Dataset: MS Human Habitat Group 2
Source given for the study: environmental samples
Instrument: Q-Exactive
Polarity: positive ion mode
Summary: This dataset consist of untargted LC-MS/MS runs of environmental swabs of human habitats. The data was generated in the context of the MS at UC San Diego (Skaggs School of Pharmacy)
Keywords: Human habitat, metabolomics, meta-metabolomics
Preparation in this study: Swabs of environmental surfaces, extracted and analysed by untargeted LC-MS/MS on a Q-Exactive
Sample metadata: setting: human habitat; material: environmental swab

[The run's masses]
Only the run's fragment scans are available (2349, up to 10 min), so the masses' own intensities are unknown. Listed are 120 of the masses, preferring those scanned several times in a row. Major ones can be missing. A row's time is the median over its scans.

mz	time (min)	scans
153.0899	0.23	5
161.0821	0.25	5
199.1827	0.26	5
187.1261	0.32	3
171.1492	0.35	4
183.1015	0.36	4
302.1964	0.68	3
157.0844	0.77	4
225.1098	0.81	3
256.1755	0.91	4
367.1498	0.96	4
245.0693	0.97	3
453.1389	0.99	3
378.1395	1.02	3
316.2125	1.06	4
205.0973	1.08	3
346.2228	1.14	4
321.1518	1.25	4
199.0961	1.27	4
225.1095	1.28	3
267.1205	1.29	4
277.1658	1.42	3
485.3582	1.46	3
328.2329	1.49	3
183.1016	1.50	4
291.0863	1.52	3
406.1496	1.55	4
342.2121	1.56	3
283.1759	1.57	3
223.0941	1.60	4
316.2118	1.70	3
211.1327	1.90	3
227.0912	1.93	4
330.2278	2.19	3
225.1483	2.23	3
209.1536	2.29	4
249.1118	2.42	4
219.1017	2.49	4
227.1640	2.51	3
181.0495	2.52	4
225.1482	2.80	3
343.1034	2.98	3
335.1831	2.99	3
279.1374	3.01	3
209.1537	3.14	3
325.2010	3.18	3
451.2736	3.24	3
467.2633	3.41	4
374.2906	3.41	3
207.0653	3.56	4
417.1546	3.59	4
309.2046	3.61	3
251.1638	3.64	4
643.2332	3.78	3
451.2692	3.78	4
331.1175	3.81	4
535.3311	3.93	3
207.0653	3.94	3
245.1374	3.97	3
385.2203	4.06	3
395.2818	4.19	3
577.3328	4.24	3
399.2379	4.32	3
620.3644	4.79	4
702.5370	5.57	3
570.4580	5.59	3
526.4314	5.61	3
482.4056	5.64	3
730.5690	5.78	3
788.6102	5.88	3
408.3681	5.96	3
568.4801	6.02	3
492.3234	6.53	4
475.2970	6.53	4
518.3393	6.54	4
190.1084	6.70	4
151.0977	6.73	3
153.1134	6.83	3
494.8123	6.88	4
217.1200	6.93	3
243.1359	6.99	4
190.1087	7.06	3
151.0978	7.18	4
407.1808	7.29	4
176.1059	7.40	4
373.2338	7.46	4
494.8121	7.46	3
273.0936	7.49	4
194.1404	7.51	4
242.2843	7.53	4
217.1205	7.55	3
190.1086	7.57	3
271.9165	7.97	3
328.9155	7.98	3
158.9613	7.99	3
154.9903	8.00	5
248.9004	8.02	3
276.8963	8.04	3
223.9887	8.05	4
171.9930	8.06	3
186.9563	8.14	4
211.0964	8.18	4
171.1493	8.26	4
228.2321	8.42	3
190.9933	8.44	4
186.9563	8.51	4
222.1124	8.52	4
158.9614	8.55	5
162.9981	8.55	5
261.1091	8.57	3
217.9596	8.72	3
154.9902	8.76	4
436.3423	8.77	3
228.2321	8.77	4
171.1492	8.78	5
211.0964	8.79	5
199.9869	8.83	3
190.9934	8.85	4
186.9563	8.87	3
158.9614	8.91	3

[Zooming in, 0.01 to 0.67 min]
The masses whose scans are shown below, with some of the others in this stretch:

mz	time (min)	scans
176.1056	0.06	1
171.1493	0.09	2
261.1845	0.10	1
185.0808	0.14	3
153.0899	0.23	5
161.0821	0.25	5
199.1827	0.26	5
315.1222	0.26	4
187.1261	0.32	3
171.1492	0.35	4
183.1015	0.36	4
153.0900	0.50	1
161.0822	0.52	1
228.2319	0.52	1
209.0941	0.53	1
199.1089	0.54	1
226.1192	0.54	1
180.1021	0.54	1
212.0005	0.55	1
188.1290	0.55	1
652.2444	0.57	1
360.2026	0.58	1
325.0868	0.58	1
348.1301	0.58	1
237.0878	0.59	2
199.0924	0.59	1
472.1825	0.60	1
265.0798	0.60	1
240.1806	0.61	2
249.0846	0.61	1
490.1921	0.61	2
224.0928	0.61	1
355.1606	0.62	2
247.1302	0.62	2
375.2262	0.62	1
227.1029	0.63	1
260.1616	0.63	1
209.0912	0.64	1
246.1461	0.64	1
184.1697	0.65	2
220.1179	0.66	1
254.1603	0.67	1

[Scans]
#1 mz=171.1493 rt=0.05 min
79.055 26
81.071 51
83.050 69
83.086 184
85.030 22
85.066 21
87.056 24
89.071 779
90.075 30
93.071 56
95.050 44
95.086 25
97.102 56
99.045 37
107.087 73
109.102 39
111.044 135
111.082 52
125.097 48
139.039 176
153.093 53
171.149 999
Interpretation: Likely formula C9H18N2O ([M+H]+, ion C9H19N2O+). (p = 0.90).
Peak formulas, by exact mass: 83.086 = C6H11+ (C3H8N2O lost) | 89.071 = C3H9N2O+ (C6H10 lost) | 109.102 = C8H13+ (CH6N2O lost) | 171.149 = C9H19N2O+ precursor
Ranked candidates for C9H18N2O [M+H]+: 3-Cyclohexyl-1,1-dimethylurea, CN(C)C(=O)NC1CCCCC1, p=0.25 | 1-Cyclohexyl-3-ethylurea, CCNC(=O)NC1CCCCC1, p=0.05 | something else, p=0.70

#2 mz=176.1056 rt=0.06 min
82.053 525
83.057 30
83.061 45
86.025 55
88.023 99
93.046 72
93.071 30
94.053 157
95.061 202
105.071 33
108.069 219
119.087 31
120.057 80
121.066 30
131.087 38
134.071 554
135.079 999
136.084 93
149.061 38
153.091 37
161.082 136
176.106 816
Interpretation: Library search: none. No formula scored well. Low-mass fragments fit 161.082 C8H9N4+, 134.071 C7H8N3+.

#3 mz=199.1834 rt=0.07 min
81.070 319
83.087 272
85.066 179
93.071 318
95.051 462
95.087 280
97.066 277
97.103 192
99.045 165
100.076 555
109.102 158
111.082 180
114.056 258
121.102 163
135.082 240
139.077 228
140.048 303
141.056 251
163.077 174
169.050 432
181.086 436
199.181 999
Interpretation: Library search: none. No formula scored well.

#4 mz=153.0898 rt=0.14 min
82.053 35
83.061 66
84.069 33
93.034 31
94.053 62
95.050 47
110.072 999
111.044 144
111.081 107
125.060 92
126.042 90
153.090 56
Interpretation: Likely formula C9H12O2 ([M+H]+, ion C9H13O2+).

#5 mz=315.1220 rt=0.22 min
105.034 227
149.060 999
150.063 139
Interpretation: [M+H]+ of C18H18O5; probably Diethylene glycol dibenzoate, O=C(OCCOCCOC(=O)c1ccccc1)c1ccccc1 or a near isomer. (p = 0.89).
Peak formulas, by exact mass: 105.034 = C7H5O+ | 149.060 = C9H9O2+ (C9H10O3 lost)
Ranked candidates for C18H18O5 [M+H]+: Diethylene glycol dibenzoate, O=C(OCCOCCOC(=O)c1ccccc1)c1ccccc1, p=0.42 | something else, p=0.58

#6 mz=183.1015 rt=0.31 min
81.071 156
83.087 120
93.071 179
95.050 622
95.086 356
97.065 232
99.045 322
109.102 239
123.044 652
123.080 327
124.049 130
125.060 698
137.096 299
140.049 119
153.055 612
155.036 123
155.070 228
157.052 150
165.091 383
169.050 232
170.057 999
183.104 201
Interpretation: Likely formula C10H14O3 ([M+H]+, ion C10H15O3+). (p = 0.85).
Peak formulas, by exact mass: 95.050 = C6H7O+ (C4H8O2 lost) | 95.086 = C7H11+ (C3H4O3 lost) | 97.065 = C6H9O+ (C4H6O2 lost) | 99.045 = C5H7O2+ (C5H8O lost) | 109.102 = C8H13+ (C2H2O3 lost) | 123.044 = C7H7O2+ (C3H8O lost) | 125.060 = C7H9O2+ (C3H6O lost) | 137.096 = C9H13O+ (CH2O2 lost) | 153.055 = C8H9O3+ (C2H6 lost) | 155.070 = C8H11O3+ (C2H4 lost) | 165.091 = C10H13O2+ (H2O lost) | 183.104 = C10H15O3+ precursor

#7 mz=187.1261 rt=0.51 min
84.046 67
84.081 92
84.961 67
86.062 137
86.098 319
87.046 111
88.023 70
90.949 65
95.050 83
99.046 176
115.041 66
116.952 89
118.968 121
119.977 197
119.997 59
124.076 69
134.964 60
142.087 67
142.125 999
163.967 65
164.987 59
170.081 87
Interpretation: Tentative composition C9H19N2S+. A better scan would help confirm this. Much of the strong signal is not assigned to this ion.

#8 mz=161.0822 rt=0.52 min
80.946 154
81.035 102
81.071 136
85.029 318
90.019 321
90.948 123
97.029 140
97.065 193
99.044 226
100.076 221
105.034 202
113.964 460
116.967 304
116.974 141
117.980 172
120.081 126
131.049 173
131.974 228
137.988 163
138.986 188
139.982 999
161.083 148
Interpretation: Likely inorganic or metal-containing ion. A better scan would help confirm this. (p = 0.78)

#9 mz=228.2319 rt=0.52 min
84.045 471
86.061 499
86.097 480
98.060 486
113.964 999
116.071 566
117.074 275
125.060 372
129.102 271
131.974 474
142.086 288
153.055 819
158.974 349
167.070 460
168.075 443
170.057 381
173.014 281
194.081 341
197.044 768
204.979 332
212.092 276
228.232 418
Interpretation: Tentative composition C14H30NO+. A better scan would help confirm this. Much of the strong signal is not assigned to this ion.

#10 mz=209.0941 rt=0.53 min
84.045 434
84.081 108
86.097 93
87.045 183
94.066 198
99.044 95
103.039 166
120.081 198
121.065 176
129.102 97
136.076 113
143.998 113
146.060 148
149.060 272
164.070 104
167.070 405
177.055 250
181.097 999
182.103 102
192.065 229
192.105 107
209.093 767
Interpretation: Tentative composition C10H13N2O3+. (p = 0.82).
Peak formulas, by exact mass: 84.045 = C4H6NO+ (C6H7NO2 lost) | 84.081 = C5H10N+ (C5H3NO3 lost) | 87.045 = C4H7O2+ (C6H6N2O lost) | 94.066 = C6H8N+ (C4H5NO3 lost) | 99.044 = C5H7O2+ (C5H6N2O lost) | 103.039 = C4H7O3+ (C6H6N2 lost) | 120.081 = C8H10N+ (C2H3NO3 lost) | 121.065 = C8H9O+ (C2H4N2O2 lost) | 136.076 = C8H10NO+ (C2H3NO2 lost) | 146.060 = C9H8NO+ (CH5NO2 lost) | 149.060 = C9H9O2+ (CH4N2O lost) | 164.070 = C9H10NO2+ (CH3NO lost) | 167.070 = C9H11O3+ (CH2N2 lost) | 181.097 = C9H13N2O2+ (CO lost) | 192.065 = C10H10NO3+ (NH3 lost) | 209.093 = C10H13N2O3+ precursor
Ranked candidates for C10H12N2O3 [M+H]+: Allobarbital, C=CCC1(CC=C)C(=O)NC(=O)NC1=O, p=0.20 | something else, p=0.80

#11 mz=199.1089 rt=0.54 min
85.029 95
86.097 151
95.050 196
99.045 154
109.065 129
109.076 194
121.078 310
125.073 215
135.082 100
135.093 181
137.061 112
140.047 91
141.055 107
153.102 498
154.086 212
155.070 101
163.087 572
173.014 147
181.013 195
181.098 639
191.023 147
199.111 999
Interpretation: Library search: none. No formula scored well. Mass differences fit H2O to 181.098, CH2O2 + H2O to 135.093. Low-mass fragments fit 155.070 C8H11O3+, 153.102 C8H13N2O+, 141.055 C7H9O3+, 109.076 C6H9N2+, 109.065 C7H9O+, 99.045 C5H7O2+, 95.050 C6H7O+, 86.097 C5H12N+, 85.029 C4H5O2+. Often a marker: 86.097 (leucine or isoleucine immonium); isomers are possible.

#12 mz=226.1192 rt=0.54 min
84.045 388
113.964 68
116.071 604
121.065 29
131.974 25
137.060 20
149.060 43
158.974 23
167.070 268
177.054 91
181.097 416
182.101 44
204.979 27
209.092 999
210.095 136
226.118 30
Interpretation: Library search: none. Candidate ion formulas, none certain: C10H16N3O3+ 0.86. Top candidate: [M+H]+ of C10H15N3O3. Assuming C10H16N3O3+: peaks explained: 209.092 C10H13N2O3+, 181.097 C9H13N2O2+, 167.070 C9H11O3+, 149.060 C9H9O2+, 116.071 C5H10NO2+, 84.045 C4H6NO+. Mass differences fit NH3 to 209.092, CH3NO to 181.097.

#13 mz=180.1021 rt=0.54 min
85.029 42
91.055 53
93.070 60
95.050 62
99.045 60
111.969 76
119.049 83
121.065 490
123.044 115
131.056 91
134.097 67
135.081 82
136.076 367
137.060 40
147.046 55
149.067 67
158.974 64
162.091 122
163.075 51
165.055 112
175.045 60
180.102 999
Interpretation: Likely formula C10H13NO2 ([M+H]+, ion C10H14NO2+). (p = 0.79).
Peak formulas, by exact mass: 85.029 = C4H5O2+ (C6H9N lost) | 91.055 = C7H7+ (C3H7NO2 lost) | 93.070 = C7H9+ (C3H5NO2 lost) | 95.050 = C6H7O+ (C4H7NO lost) | 99.045 = C5H7O2+ (C5H7N lost) | 119.049 = C8H7O+ (C2H7NO lost) | 121.065 = C8H9O+ (C2H5NO lost) | 123.044 = C7H7O2+ (C3H7N lost) | 134.097 = C9H12N+ (CH2O2 lost) | 135.081 = C9H11O+ (CH3NO lost) | 136.076 = C8H10NO+ (C2H4O lost) | 137.060 = C8H9O2+ (C2H5N lost) | 162.091 = C10H12NO+ (H2O lost) | 163.075 = C10H11O2+ (NH3 lost) | 180.102 = C10H14NO2+ precursor

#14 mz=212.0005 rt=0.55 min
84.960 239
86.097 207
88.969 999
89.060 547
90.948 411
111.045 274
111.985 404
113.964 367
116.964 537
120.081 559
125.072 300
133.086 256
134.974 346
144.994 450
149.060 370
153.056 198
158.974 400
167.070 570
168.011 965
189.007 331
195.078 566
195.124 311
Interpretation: Reads as iron adduct ion (FeC7H10NO3+). (p = 0.93)

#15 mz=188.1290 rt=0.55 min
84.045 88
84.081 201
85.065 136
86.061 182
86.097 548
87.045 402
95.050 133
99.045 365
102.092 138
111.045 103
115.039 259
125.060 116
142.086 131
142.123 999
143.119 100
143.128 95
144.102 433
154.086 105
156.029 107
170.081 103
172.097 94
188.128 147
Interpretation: Likely formula C9H17NO3 ([M+H]+, ion C9H18NO3+). (p = 0.81).
Peak formulas, by exact mass: 84.045 = C4H6NO+ (C5H12O2 lost) | 84.081 = C5H10N+ (C4H8O3 lost) | 85.065 = C5H9O+ (C4H9NO2 lost) | 86.061 = C4H8NO+ (C5H10O2 lost) | 86.097 = C5H12N+ (C4H6O3 lost) | 87.045 = C4H7O2+ (C5H11NO lost) | 95.050 = C6H7O+ | 99.045 = C5H7O2+ (C4H11NO lost) | 102.092 = C5H12NO+ (C4H6O2 lost) | 111.045 = C6H7O2+ | 115.039 = C5H7O3+ (C4H11N lost) | 125.060 = C7H9O2+ | 142.086 = C7H12NO2+ (C2H6O lost) | 142.123 = C8H16NO+ (CH2O2 lost) | 144.102 = C7H14NO2+ (C2H4O lost) | 154.086 = C8H12NO2+ | 172.097 = C8H14NO3+ (CH4 lost) | 188.128 = C9H18NO3+ precursor

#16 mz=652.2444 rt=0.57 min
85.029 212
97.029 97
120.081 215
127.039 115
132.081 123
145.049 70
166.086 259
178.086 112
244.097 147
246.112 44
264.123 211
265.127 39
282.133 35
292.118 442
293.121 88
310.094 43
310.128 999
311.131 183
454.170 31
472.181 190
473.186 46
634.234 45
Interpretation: The ion is C27H42NO17+. (p = 1.00).
Peak formulas, by exact mass: 85.029 = C4H5O2+ | 97.029 = C5H5O2+ | 120.081 = C8H10N+ | 127.039 = C6H7O3+ | 132.081 = C9H10N+ | 145.049 = C6H9O4+ | 166.086 = C9H12NO2+ | 178.086 = C10H12NO2+ | 244.097 = C14H14NO3+ | 246.112 = C14H16NO3+ | 264.123 = C14H18NO4+ | 292.118 = C15H18NO5+ | 310.128 = C15H20NO6+ | 472.181 = C21H30NO11+ (C6H12O6 lost) | 634.234 = C27H40NO16+ (H2O lost)

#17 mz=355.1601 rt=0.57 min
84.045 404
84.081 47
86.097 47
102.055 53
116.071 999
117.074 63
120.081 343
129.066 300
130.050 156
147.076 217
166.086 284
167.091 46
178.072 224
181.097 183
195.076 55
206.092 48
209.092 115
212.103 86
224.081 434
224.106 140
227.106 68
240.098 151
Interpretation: Likely formula C15H22N4O6 ([M+H]+, ion C15H23N4O6+). (p = 0.97).
Peak formulas, by exact mass: 84.045 = C4H6NO+ | 84.081 = C5H10N+ | 86.097 = C5H12N+ | 102.055 = C4H8NO2+ | 116.071 = C5H10NO2+ | 120.081 = C8H10N+ | 129.066 = C5H9N2O2+ | 130.050 = C5H8NO3+ | 147.076 = C5H11N2O3+ | 166.086 = C9H12NO2+ (C6H11N3O4 lost) | 181.097 = C9H13N2O2+ (C6H10N2O4 lost) | 195.076 = C9H11N2O3+ (C6H12N2O3 lost) | 206.092 = C10H12N3O2+ (C5H11NO4 lost) | 209.092 = C10H13N2O3+ (C5H10N2O3 lost) | 212.103 = C9H14N3O3+ (C6H9NO3 lost) | 224.081 = C13H10N3O+ | 224.106 = C13H12N4+• | 240.098 = C10H14N3O4+ (C5H9NO2 lost)
Ranked candidates for C15H22N4O6 [M+H]+: NC(=O)CCC(NC(=O)C1CCC(=O)N1)C(=O)N1CCCC1C(=O)O (in silico), p=0.21 | something else, p=0.79

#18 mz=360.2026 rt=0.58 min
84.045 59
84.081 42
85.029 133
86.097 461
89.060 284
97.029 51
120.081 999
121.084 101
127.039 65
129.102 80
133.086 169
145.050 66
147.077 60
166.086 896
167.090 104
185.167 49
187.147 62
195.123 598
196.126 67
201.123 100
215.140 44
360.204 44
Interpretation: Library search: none. Candidate ion formulas, none certain: C17H30NO7+ 0.25. Low-mass fragments fit 147.077 C5H11N2O3+, 133.086 C6H13O3+, 129.102 C6H13N2O+, 127.039 C6H7O3+, 120.081 C8H10N+, 97.029 C5H5O2+, 89.060 C4H9O2+, 86.097 C5H12N+, 85.029 C4H5O2+, 84.045 C4H6NO+. Often a marker: 133.086 (polyethylene glycol unit), 120.081 (phenylalanine immonium), 89.060 (polyethylene glycol unit); isomers are possible.

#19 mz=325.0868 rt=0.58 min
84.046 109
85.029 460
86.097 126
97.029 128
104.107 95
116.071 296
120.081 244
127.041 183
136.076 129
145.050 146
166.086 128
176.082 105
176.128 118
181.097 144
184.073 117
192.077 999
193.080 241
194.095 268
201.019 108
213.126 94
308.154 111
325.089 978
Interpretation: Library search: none. No formula scored well. Low-mass fragments fit 136.076 C8H10NO+, 120.081 C8H10N+, 116.071 C5H10NO2+, 104.107 C5H14NO+, 97.029 C5H5O2+, 86.097 C5H12N+, 85.029 C4H5O2+. Often a marker: 120.081 (phenylalanine immonium); isomers are possible.

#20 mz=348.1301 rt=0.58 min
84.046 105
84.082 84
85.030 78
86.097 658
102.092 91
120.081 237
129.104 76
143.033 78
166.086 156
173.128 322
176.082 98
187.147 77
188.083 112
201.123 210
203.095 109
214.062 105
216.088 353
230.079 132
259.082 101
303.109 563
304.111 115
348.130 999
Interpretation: Tentatively Kinetin Riboside, OCC1OC(n2cnc3c(NCc4ccco4)ncnc32)C(O)C1O (C15H17N5O5, [M+H]+). (p = 0.51).
Peak formulas, by exact mass: 86.097 = C5H12N+ | 102.092 = C5H12NO+ | 120.081 = C8H10N+ | 166.086 = C9H12NO2+ (C6H6N4O3 lost) | 176.082 = C9H10N3O+ (C6H8N2O4 lost) | 188.083 = C10H10N3O+ (C5H8N2O4 lost) | 214.062 = C11H8N3O2+ (C4H10N2O3 lost) | 216.088 = C10H10N5O+ (C5H8O4 lost) | 230.079 = C11H10N4O2+• | 259.082 = C12H11N4O3+ (C3H7NO2 lost) | 303.109 = C14H15N4O4+ (CH3NO lost) | 348.130 = C15H18N5O5+ precursor
Ranked candidates for C15H17N5O5 [M+H]+: Kinetin Riboside, OCC1OC(n2cnc3c(NCc4ccco4)ncnc32)C(O)C1O, p=0.51 | something else, p=0.49

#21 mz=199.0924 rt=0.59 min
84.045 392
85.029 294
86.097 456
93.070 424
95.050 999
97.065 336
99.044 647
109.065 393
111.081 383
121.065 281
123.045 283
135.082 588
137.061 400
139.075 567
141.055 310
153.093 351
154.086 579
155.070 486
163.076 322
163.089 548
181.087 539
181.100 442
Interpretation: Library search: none. No formula scored well. Low-mass fragments fit 121.065 C8H9O+, 97.065 C6H9O+, 95.050 C6H7O+, 93.070 C7H9+, 86.097 C5H12N+, 84.045 C4H6NO+. Often a marker: 86.097 (leucine or isoleucine immonium), 84.045 (glutamate or glutamine fragment); isomers are possible.

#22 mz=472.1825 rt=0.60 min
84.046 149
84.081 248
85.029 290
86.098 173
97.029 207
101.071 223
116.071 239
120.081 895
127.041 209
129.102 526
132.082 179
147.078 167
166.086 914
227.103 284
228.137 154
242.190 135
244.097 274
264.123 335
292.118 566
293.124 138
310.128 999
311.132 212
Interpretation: Tentative composition C21H30NO11+. This ion alone may not settle the call. (p = 0.63).
Peak formulas, by exact mass: 84.081 = C5H10N+ | 85.029 = C4H5O2+ | 97.029 = C5H5O2+ | 116.071 = C5H10NO2+ | 120.081 = C8H10N+ | 166.086 = C9H12NO2+ | 242.190 = C17H24N+ | 244.097 = C14H14NO3+ | 264.123 = C14H18NO4+ | 292.118 = C15H18NO5+ (C6H12O6 lost) | 293.124 = C12H21O8+ (C9H9NO3 lost) | 310.128 = C15H20NO6+ (C6H10O5 lost)

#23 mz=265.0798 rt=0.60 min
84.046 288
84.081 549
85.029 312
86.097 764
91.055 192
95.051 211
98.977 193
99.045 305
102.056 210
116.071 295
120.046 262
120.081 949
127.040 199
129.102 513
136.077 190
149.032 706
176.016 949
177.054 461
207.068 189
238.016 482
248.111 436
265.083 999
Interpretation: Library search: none. No formula scored well. Low-mass fragments fit 129.102 C6H13N2O+, 116.071 C5H10NO2+, 99.045 C5H7O2+, 86.097 C5H12N+, 85.029 C4H5O2+, 84.081 C5H10N+. Often a marker: 86.097 (leucine or isoleucine immonium), 84.081 (lysine or pipecolate immonium); isomers are possible.

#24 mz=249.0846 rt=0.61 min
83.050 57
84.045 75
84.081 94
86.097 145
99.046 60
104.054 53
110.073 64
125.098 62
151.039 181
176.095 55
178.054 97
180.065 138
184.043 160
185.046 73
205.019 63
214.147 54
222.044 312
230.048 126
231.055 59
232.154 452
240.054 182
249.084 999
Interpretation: The ion is C10H14N2NaO4+. This ion alone may not settle the call.

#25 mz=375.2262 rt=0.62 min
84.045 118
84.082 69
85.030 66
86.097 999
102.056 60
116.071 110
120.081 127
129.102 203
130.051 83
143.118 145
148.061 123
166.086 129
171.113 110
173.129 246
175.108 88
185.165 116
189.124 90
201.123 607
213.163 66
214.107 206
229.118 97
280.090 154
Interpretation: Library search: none. Candidate ion formulas, none certain: C21H31N2O4+ 0.10. Low-mass fragments fit 173.129 C8H17N2O2+, 171.113 C8H15N2O2+, 148.061 C5H10NO4+, 129.102 C6H13N2O+, 120.081 C8H10N+, 116.071 C5H10NO2+, 86.097 C5H12N+, 84.045 C4H6NO+. Often a marker: 86.097 (leucine or isoleucine immonium); isomers are possible.

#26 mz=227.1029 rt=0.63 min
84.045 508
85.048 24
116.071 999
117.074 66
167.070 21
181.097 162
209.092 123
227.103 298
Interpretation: Level 2: PyroGlu-Pro | C10H14N2O4 | [M+H]+ | O=C1CCC(C(=O)N2CCCC2C(=O)O)N1. Compound class: Organic acids and derivatives / Carboxylic acids and derivatives.
Peak formulas, by exact mass: 84.045 = C4H6NO+ (C6H9NO3 lost) | 116.071 = C5H10NO2+ (C5H5NO2 lost) | 167.070 = C9H11O3+ (CH4N2O lost) | 181.097 = C9H13N2O2+ (CH2O2 lost) | 209.092 = C10H13N2O3+ (H2O lost) | 227.103 = C10H15N2O4+ precursor

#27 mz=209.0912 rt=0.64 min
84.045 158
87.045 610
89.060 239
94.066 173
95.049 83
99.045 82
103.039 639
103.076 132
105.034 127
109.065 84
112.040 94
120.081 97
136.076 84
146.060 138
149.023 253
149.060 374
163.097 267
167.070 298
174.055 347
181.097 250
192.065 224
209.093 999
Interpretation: Tentative composition C10H13N2O3+. A better scan would help confirm this. (p = 0.78).
Peak formulas, by exact mass: 84.045 = C4H6NO+ (C6H7NO2 lost) | 87.045 = C4H7O2+ (C6H6N2O lost) | 89.060 = C4H9O2+ (C6H4N2O lost) | 94.066 = C6H8N+ (C4H5NO3 lost) | 95.049 = C6H7O+ (C4H6N2O2 lost) | 99.045 = C5H7O2+ (C5H6N2O lost) | 103.039 = C4H7O3+ (C6H6N2 lost) | 105.034 = C7H5O+ (C3H8N2O2 lost) | 109.065 = C7H9O+ (C3H4N2O2 lost) | 112.040 = C5H6NO2+ (C5H7NO lost) | 120.081 = C8H10N+ (C2H3NO3 lost) | 136.076 = C8H10NO+ (C2H3NO2 lost) | 146.060 = C9H8NO+ (CH5NO2 lost) | 149.023 = C8H5O3+ (C2H8N2 lost) | 149.060 = C9H9O2+ (CH4N2O lost) | 167.070 = C9H11O3+ (CH2N2 lost) | 174.055 = C10H8NO2+ (H2O + NH3 lost) | 181.097 = C9H13N2O2+ (CO lost) | 192.065 = C10H10NO3+ (NH3 lost) | 209.093 = C10H13N2O3+ precursor
Ranked candidates for C10H12N2O3 [M+H]+: Allobarbital, C=CCC1(CC=C)C(=O)NC(=O)NC1=O, p=0.41 | something else, p=0.59

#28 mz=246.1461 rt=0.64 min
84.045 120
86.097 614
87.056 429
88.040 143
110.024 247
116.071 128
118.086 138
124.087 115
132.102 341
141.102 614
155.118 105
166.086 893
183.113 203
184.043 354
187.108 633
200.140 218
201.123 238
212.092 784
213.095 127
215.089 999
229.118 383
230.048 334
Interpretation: The ion is C10H20N3O4+. (p = 1.00). Likely class: Carboxylic acids and derivatives.
Peak formulas, by exact mass: 84.045 = C4H6NO+ (C6H14N2O3 lost) | 86.097 = C5H12N+ (C5H8N2O4 lost) | 87.056 = C3H7N2O+ (C7H13NO3 lost) | 88.040 = C3H6NO2+ (C7H14N2O2 lost) | 110.024 = C5H4NO2+ | 116.071 = C5H10NO2+ (C5H10N2O2 lost) | 118.086 = C5H12NO2+ (C5H8N2O2 lost) | 124.087 = C6H10N3+ (C4H10O4 lost) | 132.102 = C6H14NO2+ (C4H6N2O2 lost) | 141.102 = C7H13N2O+ (C3H7NO3 lost) | 155.118 = C8H15N2O+ (C2H5NO3 lost) | 166.086 = C9H12NO2+ | 183.113 = C9H15N2O2+ (CH5NO2 lost) | 187.108 = C8H15N2O3+ (C2H5NO lost) | 200.140 = C9H18N3O2+ (CH2O2 lost) | 201.123 = C9H17N2O3+ (CH3NO lost) | 229.118 = C10H17N2O4+ (NH3 lost)

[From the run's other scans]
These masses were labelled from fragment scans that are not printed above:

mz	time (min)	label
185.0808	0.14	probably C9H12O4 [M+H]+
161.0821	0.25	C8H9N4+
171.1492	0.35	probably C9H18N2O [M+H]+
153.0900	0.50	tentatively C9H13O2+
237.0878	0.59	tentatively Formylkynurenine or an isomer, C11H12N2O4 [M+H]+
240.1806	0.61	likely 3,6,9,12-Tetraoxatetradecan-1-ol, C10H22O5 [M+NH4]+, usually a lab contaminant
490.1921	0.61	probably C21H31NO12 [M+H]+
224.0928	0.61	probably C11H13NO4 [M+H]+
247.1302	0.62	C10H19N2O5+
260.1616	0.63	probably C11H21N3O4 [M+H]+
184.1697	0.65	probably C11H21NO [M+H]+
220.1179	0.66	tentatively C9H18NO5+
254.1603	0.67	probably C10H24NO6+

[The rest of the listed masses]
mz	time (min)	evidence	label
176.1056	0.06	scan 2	not assigned
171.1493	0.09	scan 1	probably C9H18N2O [M+H]+
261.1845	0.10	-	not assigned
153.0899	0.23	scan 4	probably C9H12O2 [M+H]+
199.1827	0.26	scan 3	not assigned
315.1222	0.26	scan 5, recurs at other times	likely Diethylene glycol dibenzoate or an isomer, C18H18O5 [M+H]+, usually a lab contaminant (perhaps background, or a peak's tail)
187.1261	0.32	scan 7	tentatively C9H19N2S+ (the spectrum may be mixed)
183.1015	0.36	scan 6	probably C10H14O3 [M+H]+
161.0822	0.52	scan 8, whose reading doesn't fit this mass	not assigned
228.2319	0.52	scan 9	tentatively C14H30NO+ (the spectrum may be mixed)
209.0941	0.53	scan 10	tentatively C10H13N2O3+
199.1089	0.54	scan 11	not assigned
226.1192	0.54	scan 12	not assigned
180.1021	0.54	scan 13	probably C10H13NO2 [M+H]+
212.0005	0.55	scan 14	probably an iron adduct ion
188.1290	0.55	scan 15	probably C9H17NO3 [M+H]+
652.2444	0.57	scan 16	C27H42NO17+
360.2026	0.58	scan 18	not assigned
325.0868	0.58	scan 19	not assigned
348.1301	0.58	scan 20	tentatively Kinetin Riboside, C15H17N5O5 [M+H]+
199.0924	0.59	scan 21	not assigned
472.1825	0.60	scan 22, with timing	probably [M+H-H2O]+ of the molecule that gives 490.1921 (C21H31NO12)
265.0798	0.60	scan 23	not assigned
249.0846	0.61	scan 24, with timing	probably [M+Na]+ of the molecule that gives 227.1029 (putatively PyroGlu-Pro)
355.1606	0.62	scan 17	probably C15H22N4O6 [M+H]+
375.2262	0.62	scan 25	not assigned
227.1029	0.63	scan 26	putatively PyroGlu-Pro, C10H14N2O4 [M+H]+
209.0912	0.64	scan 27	tentatively C10H13N2O3+
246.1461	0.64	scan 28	C10H20N3O4+

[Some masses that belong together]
- At 0.61 min, 2 masses probably come from one molecule, C21H31NO12: 490.1921 [M+H]+ and 472.1825 [M+H-H2O]+.
- At 0.63 min, 2 masses probably come from one molecule, putatively PyroGlu-Pro (C10H14N2O4): 227.1029 [M+H]+ and 249.0846 [M+Na]+.